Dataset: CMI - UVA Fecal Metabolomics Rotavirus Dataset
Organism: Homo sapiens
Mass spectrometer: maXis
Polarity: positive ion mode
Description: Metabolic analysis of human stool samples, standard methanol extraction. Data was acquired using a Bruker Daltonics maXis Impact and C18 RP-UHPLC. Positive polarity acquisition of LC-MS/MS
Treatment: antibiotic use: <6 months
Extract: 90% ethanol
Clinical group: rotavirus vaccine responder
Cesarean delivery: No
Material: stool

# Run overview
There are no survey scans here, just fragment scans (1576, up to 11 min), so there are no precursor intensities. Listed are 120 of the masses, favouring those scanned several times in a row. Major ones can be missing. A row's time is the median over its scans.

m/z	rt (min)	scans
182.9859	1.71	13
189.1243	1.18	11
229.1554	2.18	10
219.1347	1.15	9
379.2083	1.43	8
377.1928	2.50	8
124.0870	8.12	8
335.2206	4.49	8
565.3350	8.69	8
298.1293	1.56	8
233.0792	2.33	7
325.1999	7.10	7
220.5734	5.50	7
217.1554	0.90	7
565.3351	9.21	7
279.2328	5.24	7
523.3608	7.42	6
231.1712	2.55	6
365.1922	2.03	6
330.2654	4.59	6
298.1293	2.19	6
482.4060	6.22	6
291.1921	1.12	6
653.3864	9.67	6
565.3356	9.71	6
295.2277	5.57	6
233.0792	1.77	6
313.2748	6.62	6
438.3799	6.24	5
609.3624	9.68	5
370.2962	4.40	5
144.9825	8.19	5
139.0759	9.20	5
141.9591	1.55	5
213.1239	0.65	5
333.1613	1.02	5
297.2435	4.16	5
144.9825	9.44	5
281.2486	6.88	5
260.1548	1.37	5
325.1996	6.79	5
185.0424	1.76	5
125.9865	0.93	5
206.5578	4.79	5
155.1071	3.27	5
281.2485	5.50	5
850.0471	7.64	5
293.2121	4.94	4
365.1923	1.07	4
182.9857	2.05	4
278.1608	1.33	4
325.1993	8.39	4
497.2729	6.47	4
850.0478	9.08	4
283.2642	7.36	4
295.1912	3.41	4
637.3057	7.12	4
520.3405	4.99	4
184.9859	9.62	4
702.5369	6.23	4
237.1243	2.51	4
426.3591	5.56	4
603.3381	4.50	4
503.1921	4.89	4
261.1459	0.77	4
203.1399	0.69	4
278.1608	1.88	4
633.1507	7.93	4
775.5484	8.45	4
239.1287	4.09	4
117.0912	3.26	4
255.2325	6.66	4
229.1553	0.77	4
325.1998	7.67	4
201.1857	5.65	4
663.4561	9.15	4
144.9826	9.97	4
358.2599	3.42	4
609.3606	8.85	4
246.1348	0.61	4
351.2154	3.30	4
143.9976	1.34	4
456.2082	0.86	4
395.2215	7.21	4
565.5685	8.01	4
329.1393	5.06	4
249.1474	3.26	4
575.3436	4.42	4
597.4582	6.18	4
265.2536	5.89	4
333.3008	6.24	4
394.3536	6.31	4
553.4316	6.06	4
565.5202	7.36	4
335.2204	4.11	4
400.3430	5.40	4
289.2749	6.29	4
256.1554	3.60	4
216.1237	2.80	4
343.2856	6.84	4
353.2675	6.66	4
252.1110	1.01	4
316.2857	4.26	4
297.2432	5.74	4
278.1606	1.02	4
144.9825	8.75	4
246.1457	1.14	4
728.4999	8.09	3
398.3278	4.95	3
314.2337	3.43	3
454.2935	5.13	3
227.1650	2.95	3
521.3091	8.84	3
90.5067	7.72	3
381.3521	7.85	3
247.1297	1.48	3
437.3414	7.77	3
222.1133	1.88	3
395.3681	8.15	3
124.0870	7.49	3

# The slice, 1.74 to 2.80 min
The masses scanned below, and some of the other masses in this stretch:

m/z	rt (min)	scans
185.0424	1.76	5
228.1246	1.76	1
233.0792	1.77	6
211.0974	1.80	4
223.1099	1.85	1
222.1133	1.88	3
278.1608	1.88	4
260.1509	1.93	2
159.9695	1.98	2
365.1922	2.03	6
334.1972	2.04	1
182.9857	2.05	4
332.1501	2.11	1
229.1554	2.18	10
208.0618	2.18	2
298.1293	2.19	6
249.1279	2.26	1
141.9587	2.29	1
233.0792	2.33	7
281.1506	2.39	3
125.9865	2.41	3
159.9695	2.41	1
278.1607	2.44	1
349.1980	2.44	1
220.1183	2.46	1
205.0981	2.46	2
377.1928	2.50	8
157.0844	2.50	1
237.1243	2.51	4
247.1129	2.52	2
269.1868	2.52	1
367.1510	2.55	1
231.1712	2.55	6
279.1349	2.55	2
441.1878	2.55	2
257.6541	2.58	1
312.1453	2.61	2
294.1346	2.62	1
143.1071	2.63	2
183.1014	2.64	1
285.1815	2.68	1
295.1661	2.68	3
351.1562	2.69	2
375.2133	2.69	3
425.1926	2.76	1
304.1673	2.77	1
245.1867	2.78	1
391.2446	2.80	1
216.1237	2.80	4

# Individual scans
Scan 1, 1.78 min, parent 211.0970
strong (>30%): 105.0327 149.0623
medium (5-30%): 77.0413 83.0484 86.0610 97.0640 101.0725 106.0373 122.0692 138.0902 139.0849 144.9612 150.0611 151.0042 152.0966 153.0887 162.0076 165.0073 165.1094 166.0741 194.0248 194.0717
Composition C11H15O4+; not identified further. A better scan would help confirm this. Some main peaks are unassigned, so the spectrum may be mixed.

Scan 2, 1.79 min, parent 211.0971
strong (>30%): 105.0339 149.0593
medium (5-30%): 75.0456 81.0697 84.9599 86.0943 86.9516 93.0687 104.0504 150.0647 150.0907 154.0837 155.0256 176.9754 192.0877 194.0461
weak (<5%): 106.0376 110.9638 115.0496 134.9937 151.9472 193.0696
Likely formula C11H14O4 ([M+H]+, ion C11H15O4+). A better scan would help confirm this.
Possible structures for C11H14O4 [M+H]+ (probability):
  2-(2-Hydroxyethoxy)ethyl benzoate, O=C(OCCOCCO)c1ccccc1, p=0.36
  not listed, p=0.64
Assigned peaks:
  149.0593: C9H9O2+
  105.0339: C7H5O+
  81.0697: C6H9+

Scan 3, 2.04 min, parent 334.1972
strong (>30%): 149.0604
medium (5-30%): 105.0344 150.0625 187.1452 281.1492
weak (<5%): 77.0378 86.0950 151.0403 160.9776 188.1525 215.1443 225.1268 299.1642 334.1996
Ranked ion formulas (unconfirmed): C16H33NO2PS+ 0.22.

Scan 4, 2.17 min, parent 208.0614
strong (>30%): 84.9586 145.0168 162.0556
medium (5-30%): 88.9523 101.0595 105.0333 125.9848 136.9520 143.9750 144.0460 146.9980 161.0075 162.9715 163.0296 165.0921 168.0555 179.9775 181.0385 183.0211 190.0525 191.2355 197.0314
Best ion formula, uncertain: C10H10NO4+. Some main peaks are unassigned, so the spectrum may be mixed.

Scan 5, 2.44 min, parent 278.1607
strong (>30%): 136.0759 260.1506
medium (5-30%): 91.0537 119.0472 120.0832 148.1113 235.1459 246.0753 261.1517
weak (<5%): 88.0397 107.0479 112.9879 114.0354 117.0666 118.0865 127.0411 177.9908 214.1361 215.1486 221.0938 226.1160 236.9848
Likely formula C12H23NO6 ([M+H]+, ion C12H24NO6+). A better scan would help confirm this.
Assigned peaks:
  260.1506: C12H22NO5+
  148.1113: C10H14N+
  136.0759: C8H10NO+
  118.0865: C5H12NO2+
  91.0537: C7H7+
  88.0397: C3H6NO2+

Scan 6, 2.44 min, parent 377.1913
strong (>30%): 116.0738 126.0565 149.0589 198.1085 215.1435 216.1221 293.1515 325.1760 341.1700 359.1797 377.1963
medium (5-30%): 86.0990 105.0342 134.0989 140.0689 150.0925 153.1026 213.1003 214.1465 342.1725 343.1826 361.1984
Best ion formula, uncertain: C16H29N2O8+. A better scan would help confirm this.

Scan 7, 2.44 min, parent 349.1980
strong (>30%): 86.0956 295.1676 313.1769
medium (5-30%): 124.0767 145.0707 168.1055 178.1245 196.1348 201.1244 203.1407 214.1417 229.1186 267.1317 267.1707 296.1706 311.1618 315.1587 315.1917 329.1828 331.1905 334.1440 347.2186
Best ion formula, uncertain: C15H29N2O7+. A better scan would help confirm this.

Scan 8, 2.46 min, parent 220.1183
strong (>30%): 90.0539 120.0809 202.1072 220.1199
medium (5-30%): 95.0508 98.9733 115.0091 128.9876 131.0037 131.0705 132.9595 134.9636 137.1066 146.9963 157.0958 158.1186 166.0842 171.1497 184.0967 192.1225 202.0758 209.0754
Mass differences fit H2O to 202.1072, CO to 192.1225, 2 H2O to 184.0967. By mass alone: 131.0705 C6H11O3+.

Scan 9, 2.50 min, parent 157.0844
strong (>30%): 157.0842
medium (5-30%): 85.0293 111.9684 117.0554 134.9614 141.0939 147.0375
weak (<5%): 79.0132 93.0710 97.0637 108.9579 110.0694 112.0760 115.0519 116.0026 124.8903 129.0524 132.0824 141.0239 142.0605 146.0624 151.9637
Mass differences fit C2H4 to 129.0524, C2H4O2 to 97.0637. By mass alone: 142.0605 C5H8N3O2+, 112.0760 C6H10NO+.

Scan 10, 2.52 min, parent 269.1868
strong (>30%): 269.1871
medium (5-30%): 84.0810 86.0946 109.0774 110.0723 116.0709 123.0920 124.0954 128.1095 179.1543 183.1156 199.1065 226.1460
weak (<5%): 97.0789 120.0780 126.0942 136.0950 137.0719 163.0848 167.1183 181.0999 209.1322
By mass alone: 167.1183 C9H15N2O+, 123.0920 C7H11N2+, 116.0709 C5H10NO2+, 84.0810 C5H10N+. Commonly read as 84.0810 (lysine or pipecolate immonium), though other structures fit.

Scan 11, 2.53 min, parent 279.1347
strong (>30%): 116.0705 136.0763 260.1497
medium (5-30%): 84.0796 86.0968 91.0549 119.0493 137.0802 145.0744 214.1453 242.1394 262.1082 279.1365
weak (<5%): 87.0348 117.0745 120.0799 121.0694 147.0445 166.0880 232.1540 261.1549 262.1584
[M+H]+ of C14H18N2O4; a weak lead is tyrosyl-proline, NC(Cc1ccc(O)cc1)C(=O)N1CCCC1C(=O)O or something close to it.
Assigned peaks:
  279.1365: C14H19N2O4+ (precursor)
  262.1082: C14H16NO4+
  147.0445: C9H7O2+
  136.0763: C8H10NO+
  119.0493: C8H7O+
  116.0705: C5H10NO2+
  91.0549: C7H7+
  86.0968: C5H12N+

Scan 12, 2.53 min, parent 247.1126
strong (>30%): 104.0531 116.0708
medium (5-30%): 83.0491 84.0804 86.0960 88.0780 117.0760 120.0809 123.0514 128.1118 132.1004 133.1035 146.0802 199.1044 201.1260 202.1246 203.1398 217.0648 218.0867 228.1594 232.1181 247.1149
[M+H]+ of C10H18N2O3S; a weak lead is Methionylproline, CSCCC(N)C(=O)N1CCCC1C(=O)O or something close to it. Class: Carboxylic acids and derivatives. A better scan would help confirm this.
Assigned peaks:
  217.0648: C8H13N2O3S+
  203.1398: C9H19N2O3+
  120.0809: C8H10N+
  116.0708: C5H10NO2+
  104.0531: C4H10NS+
  86.0960: C5H12N+
  84.0804: C5H10N+
  83.0491: C5H7O+

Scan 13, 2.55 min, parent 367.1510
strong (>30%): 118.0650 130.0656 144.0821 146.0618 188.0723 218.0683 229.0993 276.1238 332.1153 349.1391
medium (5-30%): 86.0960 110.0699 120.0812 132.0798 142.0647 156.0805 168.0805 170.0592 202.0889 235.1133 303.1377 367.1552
Composition C17H23N2O7+; not identified further. A better scan would help confirm this.

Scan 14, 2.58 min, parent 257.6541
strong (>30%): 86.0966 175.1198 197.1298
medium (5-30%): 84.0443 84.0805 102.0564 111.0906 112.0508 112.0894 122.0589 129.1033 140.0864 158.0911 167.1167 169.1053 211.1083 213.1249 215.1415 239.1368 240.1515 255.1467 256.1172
Unassigned.

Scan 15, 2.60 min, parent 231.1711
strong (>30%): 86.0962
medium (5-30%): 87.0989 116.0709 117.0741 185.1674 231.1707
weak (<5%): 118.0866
Composition C11H23N2O3+; not identified further. Class: Carboxylic acids and derivatives.
Assigned peaks:
  231.1707: C11H23N2O3+ (precursor)
  118.0866: C5H12NO2+
  116.0709: C5H10NO2+
  86.0962: C5H12N+

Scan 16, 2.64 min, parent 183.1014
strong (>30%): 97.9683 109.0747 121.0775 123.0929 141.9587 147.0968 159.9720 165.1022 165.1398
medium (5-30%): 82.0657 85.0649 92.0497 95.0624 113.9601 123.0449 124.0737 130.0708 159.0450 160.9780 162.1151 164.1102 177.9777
By mass alone: 123.0449 C7H7O2+, 85.0649 C5H9O+.

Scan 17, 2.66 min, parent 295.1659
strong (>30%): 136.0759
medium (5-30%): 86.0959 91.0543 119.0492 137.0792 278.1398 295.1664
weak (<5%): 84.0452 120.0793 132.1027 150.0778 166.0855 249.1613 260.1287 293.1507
H-Tyr-Leu-OH, C15H22N2O4, [M+H]+, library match (level 2). SMILES CC(C)CC(NC(=O)C(N)Cc1ccc(O)cc1)C(=O)O Alternative with the same formula: H-Tyr-Ile-OH (CCC(C)C(NC(=O)C(N)Cc1ccc(O)cc1)C(=O)O). Compound class: Carboxylic acids and derivatives.
Assigned peaks:
  295.1664: C15H23N2O4+ (precursor)
  278.1398: C15H20NO4+
  166.0855: C9H12NO2+
  136.0759: C8H10NO+
  132.1027: C6H14NO2+
  119.0492: C8H7O+
  91.0543: C7H7+
  86.0959: C5H12N+
  84.0452: C4H6NO+

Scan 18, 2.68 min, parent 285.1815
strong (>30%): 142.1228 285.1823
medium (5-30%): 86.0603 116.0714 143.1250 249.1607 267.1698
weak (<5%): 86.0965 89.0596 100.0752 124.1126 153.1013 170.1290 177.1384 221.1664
Likely formula C14H24N2O4 ([M+H]+, ion C14H25N2O4+). Class: Carboxylic acids and derivatives.
Assigned peaks:
  285.1823: C14H25N2O4+ (precursor)
  267.1698: C14H23N2O3+
  249.1607: C14H21N2O2+
  177.1384: C11H17N2+
  142.1228: C8H16NO+
  116.0714: C5H10NO2+
  100.0752: C5H10NO+
  86.0603: C4H8NO+

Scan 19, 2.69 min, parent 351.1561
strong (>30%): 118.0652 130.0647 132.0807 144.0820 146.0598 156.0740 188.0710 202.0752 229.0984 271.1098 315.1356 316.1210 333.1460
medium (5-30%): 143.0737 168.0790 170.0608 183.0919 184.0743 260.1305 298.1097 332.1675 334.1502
Likely formula C17H22N2O6 ([M+H]+, ion C17H23N2O6+).
Assigned peaks:
  333.1460: C17H21N2O5+
  315.1356: C17H19N2O4+
  229.0984: C13H13N2O2+
  188.0710: C11H10NO2+
  183.0919: C12H11N2+
  170.0608: C11H8NO+
  168.0790: C9H12O3+•
  146.0598: C9H8NO+
  143.0737: C10H9N+•
  132.0807: C9H10N+
  130.0647: C9H8N+
  118.0652: C8H8N+

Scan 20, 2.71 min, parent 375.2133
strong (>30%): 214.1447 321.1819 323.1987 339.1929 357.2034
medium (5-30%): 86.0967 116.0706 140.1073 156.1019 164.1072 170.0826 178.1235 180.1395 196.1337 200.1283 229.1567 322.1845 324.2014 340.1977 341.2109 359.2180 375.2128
Likely formula C17H30N2O7 ([M+H]+, ion C17H31N2O7+).
Assigned peaks:
  375.2128: C17H31N2O7+ (precursor)
  357.2034: C17H29N2O6+
  339.1929: C17H27N2O5+
  321.1819: C17H25N2O4+
  214.1447: C11H20NO3+
  200.1283: C10H18NO3+
  196.1337: C11H18NO2+
  178.1235: C11H16NO+
  164.1072: C10H14NO+
  156.1019: C8H14NO2+
  140.1073: C8H14NO+
  116.0706: C5H10NO2+
  86.0967: C5H12N+

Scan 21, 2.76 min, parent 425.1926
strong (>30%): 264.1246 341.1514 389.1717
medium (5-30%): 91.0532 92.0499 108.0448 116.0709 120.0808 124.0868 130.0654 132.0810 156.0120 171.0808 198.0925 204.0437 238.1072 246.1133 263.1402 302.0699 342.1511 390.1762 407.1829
Likely formula C20H28N2O8 ([M+H]+, ion C20H29N2O8+). Class: Carboxylic acids and derivatives.
Possible structures for C20H28N2O8 [M+H]+ (probability):
  O=C(CNC(Cc1ccccc1)C(=O)N1CCCC1C(=O)O)C(O)C(O)C(O)CO (in silico), p=0.11
  O=C(O)C1CCCN1C(=O)C(Cc1ccccc1)NCC1(O)OC(CO)C(O)C1O (in silico), p=0.04
  not listed, p=0.85
Assigned peaks:
  407.1829: C20H27N2O7+
  389.1717: C20H25N2O6+
  341.1514: C19H21N2O4+
  263.1402: C14H19N2O3+
  246.1133: C14H16NO3+
  238.1072: C12H16NO4+
  198.0925: C13H12NO+
  171.0808: C12H11O+
  132.0810: C9H10N+
  130.0654: C9H8N+
  120.0808: C8H10N+
  116.0709: C5H10NO2+
  108.0448: C6H6NO+
  92.0499: C6H6N+

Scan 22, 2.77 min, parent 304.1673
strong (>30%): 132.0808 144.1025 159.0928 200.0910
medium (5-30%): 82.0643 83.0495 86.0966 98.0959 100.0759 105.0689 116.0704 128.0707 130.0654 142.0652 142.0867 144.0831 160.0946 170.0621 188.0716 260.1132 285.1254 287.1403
Likely formula C16H21N3O3 ([M+H]+, ion C16H22N3O3+). A better scan would help confirm this.
Possible structures for C16H21N3O3 [M+H]+ (probability):
  tryptophylvaline, CC(C)C(NC(=O)C(N)Cc1c[nH]c2ccccc12)C(=O)O, p=0.40
  Val-trp, CC(C)C(N)C(=O)NC(Cc1c[nH]c2ccccc12)C(=O)O, p=0.08
  not listed, p=0.52
Assigned peaks:
  287.1403: C16H19N2O3+
  188.0716: C11H10NO2+
  144.1025: C7H14NO2+
  142.0867: C7H12NO2+
  142.0652: C10H8N+
  132.0808: C9H10N+
  130.0654: C9H8N+
  128.0707: C6H10NO2+
  116.0704: C5H10NO2+
  100.0759: C5H10NO+
  98.0959: C6H12N+
  86.0966: C5H12N+
  83.0495: C5H7O+
  82.0643: C5H8N+

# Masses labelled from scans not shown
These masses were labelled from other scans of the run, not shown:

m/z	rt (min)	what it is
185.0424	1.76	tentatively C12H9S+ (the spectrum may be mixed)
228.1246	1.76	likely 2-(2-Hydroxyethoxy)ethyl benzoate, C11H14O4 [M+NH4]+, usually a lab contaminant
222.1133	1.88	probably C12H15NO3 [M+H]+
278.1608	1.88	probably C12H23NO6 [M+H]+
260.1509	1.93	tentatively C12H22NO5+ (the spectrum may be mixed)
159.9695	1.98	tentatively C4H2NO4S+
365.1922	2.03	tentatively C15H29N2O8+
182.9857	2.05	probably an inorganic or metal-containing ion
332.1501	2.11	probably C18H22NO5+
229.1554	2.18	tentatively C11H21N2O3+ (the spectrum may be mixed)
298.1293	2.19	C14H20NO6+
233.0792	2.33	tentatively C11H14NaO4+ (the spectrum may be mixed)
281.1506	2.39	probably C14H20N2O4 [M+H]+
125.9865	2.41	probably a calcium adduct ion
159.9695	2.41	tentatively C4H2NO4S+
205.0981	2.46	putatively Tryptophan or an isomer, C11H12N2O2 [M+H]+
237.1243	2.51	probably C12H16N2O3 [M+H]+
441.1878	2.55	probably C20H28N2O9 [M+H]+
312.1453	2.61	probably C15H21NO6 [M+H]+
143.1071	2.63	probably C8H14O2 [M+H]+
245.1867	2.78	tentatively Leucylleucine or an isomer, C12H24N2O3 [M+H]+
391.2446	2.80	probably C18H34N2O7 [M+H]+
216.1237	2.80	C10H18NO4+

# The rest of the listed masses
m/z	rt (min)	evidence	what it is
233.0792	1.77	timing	probably [M+Na]+ of the molecule that gives 228.1246 (likely 2-(2-Hydroxyethoxy)ethyl benzoate), usually a lab contaminant
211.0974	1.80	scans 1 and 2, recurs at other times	probably C11H14O4 [M+H]+ (perhaps background, or a peak's tail)
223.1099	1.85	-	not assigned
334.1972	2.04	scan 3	not assigned
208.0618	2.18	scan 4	tentatively C10H10NO4+ (the spectrum may be mixed)
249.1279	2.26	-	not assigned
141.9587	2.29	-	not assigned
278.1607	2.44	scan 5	probably C12H23NO6 [M+H]+
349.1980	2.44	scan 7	tentatively C15H29N2O7+
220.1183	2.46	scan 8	not assigned
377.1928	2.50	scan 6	tentatively C16H29N2O8+
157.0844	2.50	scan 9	not assigned
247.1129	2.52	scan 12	tentatively Methionylproline or an isomer, C10H18N2O3S [M+H]+
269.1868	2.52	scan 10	not assigned
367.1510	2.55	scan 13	probably C17H23N2O7+
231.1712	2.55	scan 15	C11H23N2O3+
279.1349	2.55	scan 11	tentatively tyrosyl-proline or an isomer, C14H18N2O4 [M+H]+
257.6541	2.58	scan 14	not assigned
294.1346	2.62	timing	probably [M+H-H2O]+ of the molecule that gives 312.1453 (C15H21NO6)
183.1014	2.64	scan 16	not assigned
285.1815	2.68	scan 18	probably C14H24N2O4 [M+H]+
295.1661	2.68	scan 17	putatively H-Tyr-Leu-OH or an isomer, C15H22N2O4 [M+H]+
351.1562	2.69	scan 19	probably C17H22N2O6 [M+H]+
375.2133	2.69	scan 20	probably C17H30N2O7 [M+H]+
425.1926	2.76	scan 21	probably C20H28N2O8 [M+H]+
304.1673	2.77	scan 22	probably C16H21N3O3 [M+H]+

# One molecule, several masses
- At 1.76 min, 2 masses probably come from one molecule, likely 2-(2-Hydroxyethoxy)ethyl benzoate (C11H14O4), usually a lab contaminant: 228.1246 [M+NH4]+ and 233.0792 [M+Na]+.
- At 2.61 min, 2 masses probably come from one molecule, C15H21NO6: 312.1453 [M+H]+ and 294.1346 [M+H-H2O]+.